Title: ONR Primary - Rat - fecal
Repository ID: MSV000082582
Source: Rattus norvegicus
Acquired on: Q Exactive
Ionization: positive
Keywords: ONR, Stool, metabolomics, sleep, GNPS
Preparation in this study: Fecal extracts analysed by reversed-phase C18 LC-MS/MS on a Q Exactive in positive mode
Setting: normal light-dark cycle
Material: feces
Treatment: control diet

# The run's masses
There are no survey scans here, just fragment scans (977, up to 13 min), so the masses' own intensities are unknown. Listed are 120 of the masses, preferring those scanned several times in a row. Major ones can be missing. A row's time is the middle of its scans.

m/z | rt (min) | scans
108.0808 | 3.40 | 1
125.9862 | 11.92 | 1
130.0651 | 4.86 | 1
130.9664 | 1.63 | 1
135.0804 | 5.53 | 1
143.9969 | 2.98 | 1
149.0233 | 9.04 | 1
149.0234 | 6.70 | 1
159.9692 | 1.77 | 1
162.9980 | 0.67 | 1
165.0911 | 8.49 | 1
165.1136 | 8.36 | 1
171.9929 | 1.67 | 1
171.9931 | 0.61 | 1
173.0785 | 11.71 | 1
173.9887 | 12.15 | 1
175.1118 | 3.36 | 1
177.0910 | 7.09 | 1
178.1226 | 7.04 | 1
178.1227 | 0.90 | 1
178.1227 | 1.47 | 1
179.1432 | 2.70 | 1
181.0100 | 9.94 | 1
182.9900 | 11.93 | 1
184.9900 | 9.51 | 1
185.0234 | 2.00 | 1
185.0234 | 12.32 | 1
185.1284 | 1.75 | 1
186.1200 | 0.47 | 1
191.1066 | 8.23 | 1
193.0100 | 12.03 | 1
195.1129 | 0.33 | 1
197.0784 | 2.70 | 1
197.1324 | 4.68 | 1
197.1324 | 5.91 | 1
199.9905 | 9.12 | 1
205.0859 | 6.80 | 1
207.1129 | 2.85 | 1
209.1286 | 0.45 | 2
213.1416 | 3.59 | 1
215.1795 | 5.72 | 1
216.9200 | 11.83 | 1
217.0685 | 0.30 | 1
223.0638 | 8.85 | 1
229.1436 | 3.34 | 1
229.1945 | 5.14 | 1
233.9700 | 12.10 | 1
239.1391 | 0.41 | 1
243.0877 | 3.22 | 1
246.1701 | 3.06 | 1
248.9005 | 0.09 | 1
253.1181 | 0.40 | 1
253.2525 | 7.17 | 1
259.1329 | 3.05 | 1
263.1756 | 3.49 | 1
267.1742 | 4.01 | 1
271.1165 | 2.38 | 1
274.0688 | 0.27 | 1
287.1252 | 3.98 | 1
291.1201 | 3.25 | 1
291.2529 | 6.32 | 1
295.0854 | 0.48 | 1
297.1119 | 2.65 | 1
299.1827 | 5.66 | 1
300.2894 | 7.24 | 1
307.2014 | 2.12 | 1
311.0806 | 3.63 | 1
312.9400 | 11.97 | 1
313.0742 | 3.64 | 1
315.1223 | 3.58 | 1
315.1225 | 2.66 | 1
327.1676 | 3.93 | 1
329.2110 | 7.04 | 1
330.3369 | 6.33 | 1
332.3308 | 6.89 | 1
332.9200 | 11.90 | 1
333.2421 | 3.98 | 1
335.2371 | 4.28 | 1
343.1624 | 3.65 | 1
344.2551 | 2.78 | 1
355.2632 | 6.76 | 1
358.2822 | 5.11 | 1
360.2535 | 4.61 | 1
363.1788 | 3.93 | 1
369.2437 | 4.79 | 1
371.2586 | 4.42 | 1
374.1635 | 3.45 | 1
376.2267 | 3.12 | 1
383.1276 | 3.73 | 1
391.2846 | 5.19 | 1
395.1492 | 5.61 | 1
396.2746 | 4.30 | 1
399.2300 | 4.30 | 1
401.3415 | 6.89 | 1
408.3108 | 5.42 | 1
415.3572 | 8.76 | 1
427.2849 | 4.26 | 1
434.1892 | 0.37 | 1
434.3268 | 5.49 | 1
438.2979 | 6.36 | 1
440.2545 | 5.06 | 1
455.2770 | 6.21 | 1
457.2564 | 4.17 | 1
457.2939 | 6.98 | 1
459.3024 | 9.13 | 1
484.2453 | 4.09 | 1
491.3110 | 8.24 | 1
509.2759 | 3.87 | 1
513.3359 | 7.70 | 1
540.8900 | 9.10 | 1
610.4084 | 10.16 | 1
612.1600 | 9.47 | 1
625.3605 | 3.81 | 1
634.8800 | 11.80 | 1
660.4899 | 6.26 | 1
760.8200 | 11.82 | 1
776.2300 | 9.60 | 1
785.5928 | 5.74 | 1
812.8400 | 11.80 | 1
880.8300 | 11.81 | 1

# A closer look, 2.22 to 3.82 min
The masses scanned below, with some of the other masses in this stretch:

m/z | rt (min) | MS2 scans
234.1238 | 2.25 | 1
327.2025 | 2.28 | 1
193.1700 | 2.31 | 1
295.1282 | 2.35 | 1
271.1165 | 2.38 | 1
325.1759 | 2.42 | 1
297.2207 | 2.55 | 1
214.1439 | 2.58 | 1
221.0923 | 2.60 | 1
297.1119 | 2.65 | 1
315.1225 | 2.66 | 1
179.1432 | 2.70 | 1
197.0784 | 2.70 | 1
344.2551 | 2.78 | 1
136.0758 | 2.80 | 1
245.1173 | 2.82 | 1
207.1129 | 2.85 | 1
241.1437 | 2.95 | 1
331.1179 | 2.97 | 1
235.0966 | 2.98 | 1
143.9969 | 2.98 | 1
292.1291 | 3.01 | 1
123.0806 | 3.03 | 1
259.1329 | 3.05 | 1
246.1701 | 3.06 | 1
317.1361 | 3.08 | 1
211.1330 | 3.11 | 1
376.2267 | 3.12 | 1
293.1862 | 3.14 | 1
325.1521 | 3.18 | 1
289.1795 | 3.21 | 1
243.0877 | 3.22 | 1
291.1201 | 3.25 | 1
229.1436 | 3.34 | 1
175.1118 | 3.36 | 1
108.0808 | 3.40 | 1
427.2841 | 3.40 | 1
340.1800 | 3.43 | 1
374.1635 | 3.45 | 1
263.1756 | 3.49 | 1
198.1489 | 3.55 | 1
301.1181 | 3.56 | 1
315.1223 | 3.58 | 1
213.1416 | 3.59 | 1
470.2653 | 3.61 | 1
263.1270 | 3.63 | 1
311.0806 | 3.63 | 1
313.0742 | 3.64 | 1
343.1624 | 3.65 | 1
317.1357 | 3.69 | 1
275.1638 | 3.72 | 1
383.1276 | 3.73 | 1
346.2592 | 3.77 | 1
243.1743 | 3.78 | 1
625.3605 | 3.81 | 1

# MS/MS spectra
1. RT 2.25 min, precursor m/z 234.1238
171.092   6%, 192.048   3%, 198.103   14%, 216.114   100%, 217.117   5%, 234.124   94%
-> Tentative composition C12H16N3O2+.
Annotated peaks:
  m/z 234.124 C12H16N3O2+ (precursor)
  m/z 216.114 C12H14N3O+ (H2O lost)
  m/z 198.103 C12H12N3+ (2 H2O lost)
  m/z 171.092 C11H11N2+ (CH5NO2 lost)

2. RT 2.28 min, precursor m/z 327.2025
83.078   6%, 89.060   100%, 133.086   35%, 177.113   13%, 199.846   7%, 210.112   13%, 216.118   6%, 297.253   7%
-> heptaethylene glycol, OCCOCCOCCOCCOCCOCCOCCO; C14H30O8, [M+H]+. No standard was run.
Annotated peaks:
  m/z 177.113 C8H17O4+ (*CCOCCOCCOCCO)
  m/z 133.086 C6H13O3+ (*CCOCCOCCO)
  m/z 89.060 C4H9O2+ (*CCOCCO)
Candidates for C14H30O8 [M+H]+, with the chance of each:
  heptaethylene glycol, OCCOCCOCCOCCOCCOCCOCCO: 0.96
  other: 0.04

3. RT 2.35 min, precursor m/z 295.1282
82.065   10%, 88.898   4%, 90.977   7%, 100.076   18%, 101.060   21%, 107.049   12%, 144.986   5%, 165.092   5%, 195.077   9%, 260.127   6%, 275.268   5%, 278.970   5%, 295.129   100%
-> Low-mass fragments fit 107.049 C7H7O+, 101.060 C5H9O2+, 100.076 C5H10NO+, 82.065 C5H8N+. Tentative formulas, best first: C14H19N2O5+, score 0.12.

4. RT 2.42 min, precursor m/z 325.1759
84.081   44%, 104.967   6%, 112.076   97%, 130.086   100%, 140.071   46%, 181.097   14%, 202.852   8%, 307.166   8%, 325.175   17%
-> Tentative composition C16H25N2O5+.
Annotated peaks:
  m/z 325.175 C16H25N2O5+ (precursor)
  m/z 307.166 C16H23N2O4+ (H2O lost)
  m/z 181.097 C9H13N2O2+
  m/z 140.071 C7H10NO2+
  m/z 130.086 C6H12NO2+
  m/z 112.076 C6H10NO+
  m/z 84.081 C5H10N+

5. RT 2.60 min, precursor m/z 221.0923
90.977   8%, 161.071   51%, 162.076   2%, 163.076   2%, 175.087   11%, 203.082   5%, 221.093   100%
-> Likely formula C11H12N2O3 ([M+H]+, ion C11H13N2O3+).
Annotated peaks:
  m/z 221.093 C11H13N2O3+ (precursor)
  m/z 203.082 C11H11N2O2+ (H2O lost)
  m/z 175.087 C10H11N2O+ (CH2O2 lost)
  m/z 161.071 C9H9N2O+ (C2H4O2 lost)

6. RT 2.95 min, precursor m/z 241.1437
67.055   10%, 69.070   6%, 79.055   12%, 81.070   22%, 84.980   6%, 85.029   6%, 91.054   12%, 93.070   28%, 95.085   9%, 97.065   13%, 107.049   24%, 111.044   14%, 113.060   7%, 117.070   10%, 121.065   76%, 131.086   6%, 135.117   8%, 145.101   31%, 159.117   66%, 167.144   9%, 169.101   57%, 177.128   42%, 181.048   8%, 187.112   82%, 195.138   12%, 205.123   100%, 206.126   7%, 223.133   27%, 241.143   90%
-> Likely formula C13H20O4 ([M+H]+, ion C13H21O4+).
Annotated peaks:
  m/z 241.143 C13H21O4+ (precursor)
  m/z 223.133 C13H19O3+ (H2O lost)
  m/z 205.123 C13H17O2+ (2 H2O lost)
  m/z 195.138 C12H19O2+ (CH2O2 lost)
  m/z 187.112 C13H15O+ (3 H2O lost)
  m/z 177.128 C12H17O+ (CH2O2 + H2O lost)
  m/z 169.101 C13H13+
  m/z 167.144 C11H19O+ (C2H2O3 lost)
  m/z 159.117 C12H15+
  m/z 145.101 C11H13+
  m/z 135.117 C10H15+
  m/z 131.086 C10H11+
  m/z 121.065 C8H9O+
  m/z 117.070 C9H9+
  m/z 113.060 C6H9O2+
  m/z 111.044 C6H7O2+
  m/z 107.049 C7H7O+
  m/z 97.065 C6H9O+
  m/z 95.085 C7H11+
  m/z 93.070 C7H9+
  m/z 91.054 C7H7+
  m/z 85.029 C4H5O2+
  m/z 81.070 C6H9+
  m/z 79.055 C6H7+
  m/z 69.070 C5H9+
  m/z 67.055 C5H7+

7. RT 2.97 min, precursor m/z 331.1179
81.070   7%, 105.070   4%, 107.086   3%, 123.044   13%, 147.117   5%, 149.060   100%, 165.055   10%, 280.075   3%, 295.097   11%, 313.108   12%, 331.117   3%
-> Likely formula C18H18O6 ([M+H]+, ion C18H19O6+). Class: Furanoid lignans.
Annotated peaks:
  m/z 331.117 C18H19O6+ (precursor)
  m/z 313.108 C18H17O5+ (H2O lost)
  m/z 295.097 C18H15O4+ (2 H2O lost)
  m/z 165.055 C9H9O3+
  m/z 149.060 C9H9O2+
  m/z 147.117 C11H15+
  m/z 123.044 C7H7O2+
  m/z 81.070 C6H9+
Candidates for C18H18O6 [M+H]+, with the chance of each:
  3,4-bis[(3,4-dihydroxyphenyl)methyl]oxolan-2-one, O=C1OCC(Cc2ccc(O)c(O)c2)C1Cc1ccc(O)c(O)c1: 0.13
  O=C1OCC(Cc2cc(O)cc(O)c2)C1Cc1cc(O)cc(O)c1 (in silico): 0.06
  other: 0.81

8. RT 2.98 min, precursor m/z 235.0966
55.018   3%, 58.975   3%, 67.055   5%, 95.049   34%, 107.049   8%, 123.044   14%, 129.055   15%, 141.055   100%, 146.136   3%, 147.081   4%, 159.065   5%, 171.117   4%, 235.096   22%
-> The ion is C13H15O4+.
Annotated peaks:
  m/z 235.096 C13H15O4+ (precursor)
  m/z 159.065 C7H11O4+ (C6H4 lost)
  m/z 141.055 C7H9O3+ (C6H6O lost)
  m/z 129.055 C6H9O3+
  m/z 123.044 C7H7O2+
  m/z 107.049 C7H7O+
  m/z 95.049 C6H7O+
  m/z 67.055 C5H7+

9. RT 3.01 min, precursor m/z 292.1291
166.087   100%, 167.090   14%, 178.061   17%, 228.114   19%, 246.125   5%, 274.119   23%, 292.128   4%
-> Likely formula C14H17N3O4 ([M+H]+, ion C14H18N3O4+).
Annotated peaks:
  m/z 292.128 C14H18N3O4+ (precursor)
  m/z 274.119 C14H16N3O3+ (H2O lost)
  m/z 246.125 C13H16N3O2+ (CH2O2 lost)
  m/z 228.114 C13H14N3O+ (CH2O2 + H2O lost)
  m/z 178.061 C8H8N3O2+
  m/z 166.087 C9H12NO2+

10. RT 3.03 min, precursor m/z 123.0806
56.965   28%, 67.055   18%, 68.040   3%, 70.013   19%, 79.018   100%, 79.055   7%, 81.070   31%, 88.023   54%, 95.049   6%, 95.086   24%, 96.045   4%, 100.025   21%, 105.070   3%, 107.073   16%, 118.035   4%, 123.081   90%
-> Likely formula C8H10O ([M+H]+, ion C8H11O+).
Annotated peaks:
  m/z 123.081 C8H11O+ (precursor)
  m/z 95.086 C7H11+ (CO lost)
  m/z 95.049 C6H7O+ (C2H4 lost)
  m/z 81.070 C6H9+ (C2H2O lost)
  m/z 79.055 C6H7+ (C2H4O lost)
  m/z 79.018 C5H3O+ (C3H8 lost)
  m/z 67.055 C5H7+ (C3H4O lost)

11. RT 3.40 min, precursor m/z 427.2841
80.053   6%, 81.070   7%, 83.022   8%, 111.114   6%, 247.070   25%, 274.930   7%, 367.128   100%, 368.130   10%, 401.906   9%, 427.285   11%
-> The ion is C27H39O4+. A better scan would help confirm this. Some main peaks are unassigned, so the spectrum may be mixed.

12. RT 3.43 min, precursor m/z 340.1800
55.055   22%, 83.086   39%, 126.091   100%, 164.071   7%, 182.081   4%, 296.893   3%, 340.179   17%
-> Low-mass fragments fit 126.091 C7H12NO+, 83.086 C6H11+, 55.055 C4H7+.

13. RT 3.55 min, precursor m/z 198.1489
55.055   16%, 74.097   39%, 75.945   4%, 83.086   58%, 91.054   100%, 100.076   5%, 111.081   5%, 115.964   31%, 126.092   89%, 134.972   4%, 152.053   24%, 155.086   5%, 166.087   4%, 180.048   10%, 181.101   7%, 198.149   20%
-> The ion is C11H20NO2+.
Annotated peaks:
  m/z 198.149 C11H20NO2+ (precursor)
  m/z 126.092 C7H12NO+ (C4H8O lost)
  m/z 111.081 C7H11O+ (C4H9NO lost)
  m/z 100.076 C5H10NO+ (C6H10O lost)
  m/z 91.054 C7H7+
  m/z 83.086 C6H11+
  m/z 74.097 C4H12N+
  m/z 55.055 C4H7+

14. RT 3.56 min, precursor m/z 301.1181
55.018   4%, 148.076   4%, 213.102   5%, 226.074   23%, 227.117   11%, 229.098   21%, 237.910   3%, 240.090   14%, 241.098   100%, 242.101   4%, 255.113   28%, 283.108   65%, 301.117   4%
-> Likely formula C16H16N2O4 ([M+H]+, ion C16H17N2O4+).
Annotated peaks:
  m/z 301.117 C16H17N2O4+ (precursor)
  m/z 283.108 C16H15N2O3+ (H2O lost)
  m/z 255.113 C15H15N2O2+ (CH2O2 lost)
  m/z 241.098 C14H13N2O2+ (C2H4O2 lost)
  m/z 240.090 C14H12N2O2+•
  m/z 229.098 C13H13N2O2+ (C3H4O2 lost)
  m/z 226.074 C13H10N2O2+•
  m/z 213.102 C13H13N2O+ (C3H4O3 lost)
  m/z 148.076 C9H10NO+
  m/z 55.018 C3H3O+
Candidates for C16H16N2O4 [M+H]+, with the chance of each:
  C=CC1=C(C)C(=CC2=NC(=O)C(CCC(=O)O)=C2C)NC1=O: 0.16
  other: 0.84

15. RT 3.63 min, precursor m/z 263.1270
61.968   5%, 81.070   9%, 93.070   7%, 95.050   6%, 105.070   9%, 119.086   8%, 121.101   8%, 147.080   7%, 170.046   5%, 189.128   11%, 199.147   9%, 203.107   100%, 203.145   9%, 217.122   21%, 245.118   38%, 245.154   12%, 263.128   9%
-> The ion is C15H19O4+.
Annotated peaks:
  m/z 263.128 C15H19O4+ (precursor)
  m/z 245.118 C15H17O3+ (H2O lost)
  m/z 217.122 C14H17O2+ (CH2O2 lost)
  m/z 203.107 C13H15O2+ (C2H4O2 lost)
  m/z 189.128 C13H17O+ (C2H2O3 lost)
  m/z 147.080 C10H11O+
  m/z 121.101 C9H13+
  m/z 119.086 C9H11+
  m/z 105.070 C8H9+
  m/z 95.050 C6H7O+
  m/z 93.070 C7H9+
  m/z 81.070 C6H9+

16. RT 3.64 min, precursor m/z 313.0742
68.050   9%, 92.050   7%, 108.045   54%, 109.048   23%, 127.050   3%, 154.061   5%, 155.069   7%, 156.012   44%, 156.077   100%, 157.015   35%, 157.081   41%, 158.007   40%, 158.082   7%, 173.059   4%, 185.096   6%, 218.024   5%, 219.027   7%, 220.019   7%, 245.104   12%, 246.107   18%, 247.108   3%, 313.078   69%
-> Low-mass fragments fit 156.077 C6H10N3O2+, 108.045 C6H6NO+, 92.050 C6H6N+, 68.050 C4H6N+.

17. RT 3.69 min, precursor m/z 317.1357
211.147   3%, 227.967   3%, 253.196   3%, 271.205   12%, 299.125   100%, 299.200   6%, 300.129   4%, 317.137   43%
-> Likely formula C16H22O5 ([M+Na]+, ion C16H22NaO5+).
Annotated peaks:
  m/z 317.137 C16H22NaO5+ (precursor)
  m/z 299.125 C16H20NaO4+ (H2O lost)

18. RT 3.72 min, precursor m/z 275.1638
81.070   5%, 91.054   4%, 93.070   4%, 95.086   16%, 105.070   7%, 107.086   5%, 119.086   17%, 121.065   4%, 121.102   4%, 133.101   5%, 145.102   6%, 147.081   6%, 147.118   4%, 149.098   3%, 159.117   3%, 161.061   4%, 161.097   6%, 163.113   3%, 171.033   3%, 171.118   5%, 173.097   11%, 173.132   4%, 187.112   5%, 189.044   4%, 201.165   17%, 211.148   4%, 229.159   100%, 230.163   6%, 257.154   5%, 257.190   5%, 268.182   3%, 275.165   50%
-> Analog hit: 7-hydroxy-1,4a-dimethyl-9-oxo-7-propan-2-yl-2,3,4,4b,5,6,10,10a-octahydrophenanthrene-1-carboxylic acid | CC(C)C1(O)C=C2C(=O)CC3C(C)(C(=O)O)CCCC3(C)C2CC1 | [M+H-H2O]+ | delta -42.0470 | -C3H6. (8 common, 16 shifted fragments) Ion formula C17H23O3+. The formula is firmer than the structure.
Annotated peaks:
  m/z 275.165 C17H23O3+ (precursor)
  m/z 257.154 C17H21O2+ (H2O lost)
  m/z 229.159 C16H21O+ (CH2O2 lost)
  m/z 211.148 C16H19+ (CH2O2 + H2O lost)
  m/z 201.165 C15H21+ (C2H2O3 lost)
  m/z 187.112 C13H15O+ (C4H8O2 lost)
  m/z 173.132 C13H17+
  m/z 173.097 C12H13O+
  m/z 171.118 C13H15+
  m/z 161.097 C11H13O+
  m/z 159.117 C12H15+
  m/z 147.118 C11H15+
  m/z 147.081 C10H11O+
  m/z 145.102 C11H13+
  m/z 133.101 C10H13+
  m/z 121.102 C9H13+
  m/z 121.065 C8H9O+
  m/z 119.086 C9H11+
  m/z 107.086 C8H11+
  m/z 105.070 C8H9+
  m/z 95.086 C7H11+
  m/z 93.070 C7H9+
  m/z 91.054 C7H7+
  m/z 81.070 C6H9+

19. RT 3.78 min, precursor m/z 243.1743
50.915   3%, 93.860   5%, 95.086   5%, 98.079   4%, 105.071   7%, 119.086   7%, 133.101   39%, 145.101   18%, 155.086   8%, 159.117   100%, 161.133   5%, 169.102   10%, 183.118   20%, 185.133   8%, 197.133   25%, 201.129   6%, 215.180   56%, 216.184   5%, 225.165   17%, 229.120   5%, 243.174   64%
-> The ion is C17H23O+.
Annotated peaks:
  m/z 243.174 C17H23O+ (precursor)
  m/z 225.165 C17H21+ (H2O lost)
  m/z 215.180 C16H23+ (CO lost)
  m/z 197.133 C15H17+ (C2H6O lost)
  m/z 185.133 C14H17+ (C3H6O lost)
  m/z 183.118 C14H15+ (C3H8O lost)
  m/z 169.102 C13H13+ (C4H10O lost)
  m/z 161.133 C12H17+ (C5H6O lost)
  m/z 159.117 C12H15+ (C5H8O lost)
  m/z 155.086 C12H11+ (C5H12O lost)
  m/z 145.101 C11H13+ (C6H10O lost)
  m/z 133.101 C10H13+
  m/z 119.086 C9H11+
  m/z 105.071 C8H9+
  m/z 95.086 C7H11+

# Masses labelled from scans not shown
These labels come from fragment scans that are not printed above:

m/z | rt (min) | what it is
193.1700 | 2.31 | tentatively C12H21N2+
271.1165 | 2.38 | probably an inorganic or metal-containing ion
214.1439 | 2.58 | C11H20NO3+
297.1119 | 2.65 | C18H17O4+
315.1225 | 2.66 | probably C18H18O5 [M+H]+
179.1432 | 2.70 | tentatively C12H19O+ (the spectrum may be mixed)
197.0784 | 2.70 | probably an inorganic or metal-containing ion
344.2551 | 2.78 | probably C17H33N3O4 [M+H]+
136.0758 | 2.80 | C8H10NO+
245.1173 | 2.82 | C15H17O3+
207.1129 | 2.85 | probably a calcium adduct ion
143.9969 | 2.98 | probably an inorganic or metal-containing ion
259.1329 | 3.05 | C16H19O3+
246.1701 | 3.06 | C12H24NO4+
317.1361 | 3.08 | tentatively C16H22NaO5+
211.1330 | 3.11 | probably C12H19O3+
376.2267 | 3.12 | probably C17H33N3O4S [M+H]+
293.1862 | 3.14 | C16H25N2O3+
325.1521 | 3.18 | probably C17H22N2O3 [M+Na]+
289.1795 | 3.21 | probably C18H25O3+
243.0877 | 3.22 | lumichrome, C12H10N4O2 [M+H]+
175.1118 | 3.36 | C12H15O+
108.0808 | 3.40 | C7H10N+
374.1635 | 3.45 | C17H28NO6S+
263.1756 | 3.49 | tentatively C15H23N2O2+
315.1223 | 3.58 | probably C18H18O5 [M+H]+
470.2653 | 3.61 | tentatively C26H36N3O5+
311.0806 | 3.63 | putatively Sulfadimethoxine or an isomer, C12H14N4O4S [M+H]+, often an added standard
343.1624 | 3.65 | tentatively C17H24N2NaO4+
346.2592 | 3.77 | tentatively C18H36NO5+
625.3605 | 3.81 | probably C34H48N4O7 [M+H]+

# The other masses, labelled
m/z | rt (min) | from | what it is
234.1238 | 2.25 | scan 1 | tentatively C12H16N3O2+
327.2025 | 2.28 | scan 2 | heptaethylene glycol, C14H30O8 [M+H]+, usually a lab contaminant
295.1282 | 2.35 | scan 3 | unknown
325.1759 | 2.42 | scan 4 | tentatively C16H25N2O5+
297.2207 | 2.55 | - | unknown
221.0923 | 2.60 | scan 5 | probably C11H12N2O3 [M+H]+
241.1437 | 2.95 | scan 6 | probably C13H20O4 [M+H]+
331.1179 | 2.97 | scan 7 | probably C18H18O6 [M+H]+
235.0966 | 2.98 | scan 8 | C13H15O4+
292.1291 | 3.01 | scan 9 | probably C14H17N3O4 [M+H]+
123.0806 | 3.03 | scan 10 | probably C8H10O [M+H]+
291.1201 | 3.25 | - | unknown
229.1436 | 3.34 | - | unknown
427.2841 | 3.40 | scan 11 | probably C27H39O4+ (the spectrum may be mixed)
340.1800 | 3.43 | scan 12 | unknown
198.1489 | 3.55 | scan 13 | C11H20NO2+
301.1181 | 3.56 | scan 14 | probably C16H16N2O4 [M+H]+
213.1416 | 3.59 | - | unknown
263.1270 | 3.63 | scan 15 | C15H19O4+
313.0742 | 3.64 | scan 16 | unknown
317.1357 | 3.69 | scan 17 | probably C16H22O5 [M+Na]+
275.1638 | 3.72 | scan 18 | C17H23O3+
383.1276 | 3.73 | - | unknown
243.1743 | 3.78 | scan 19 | C17H23O+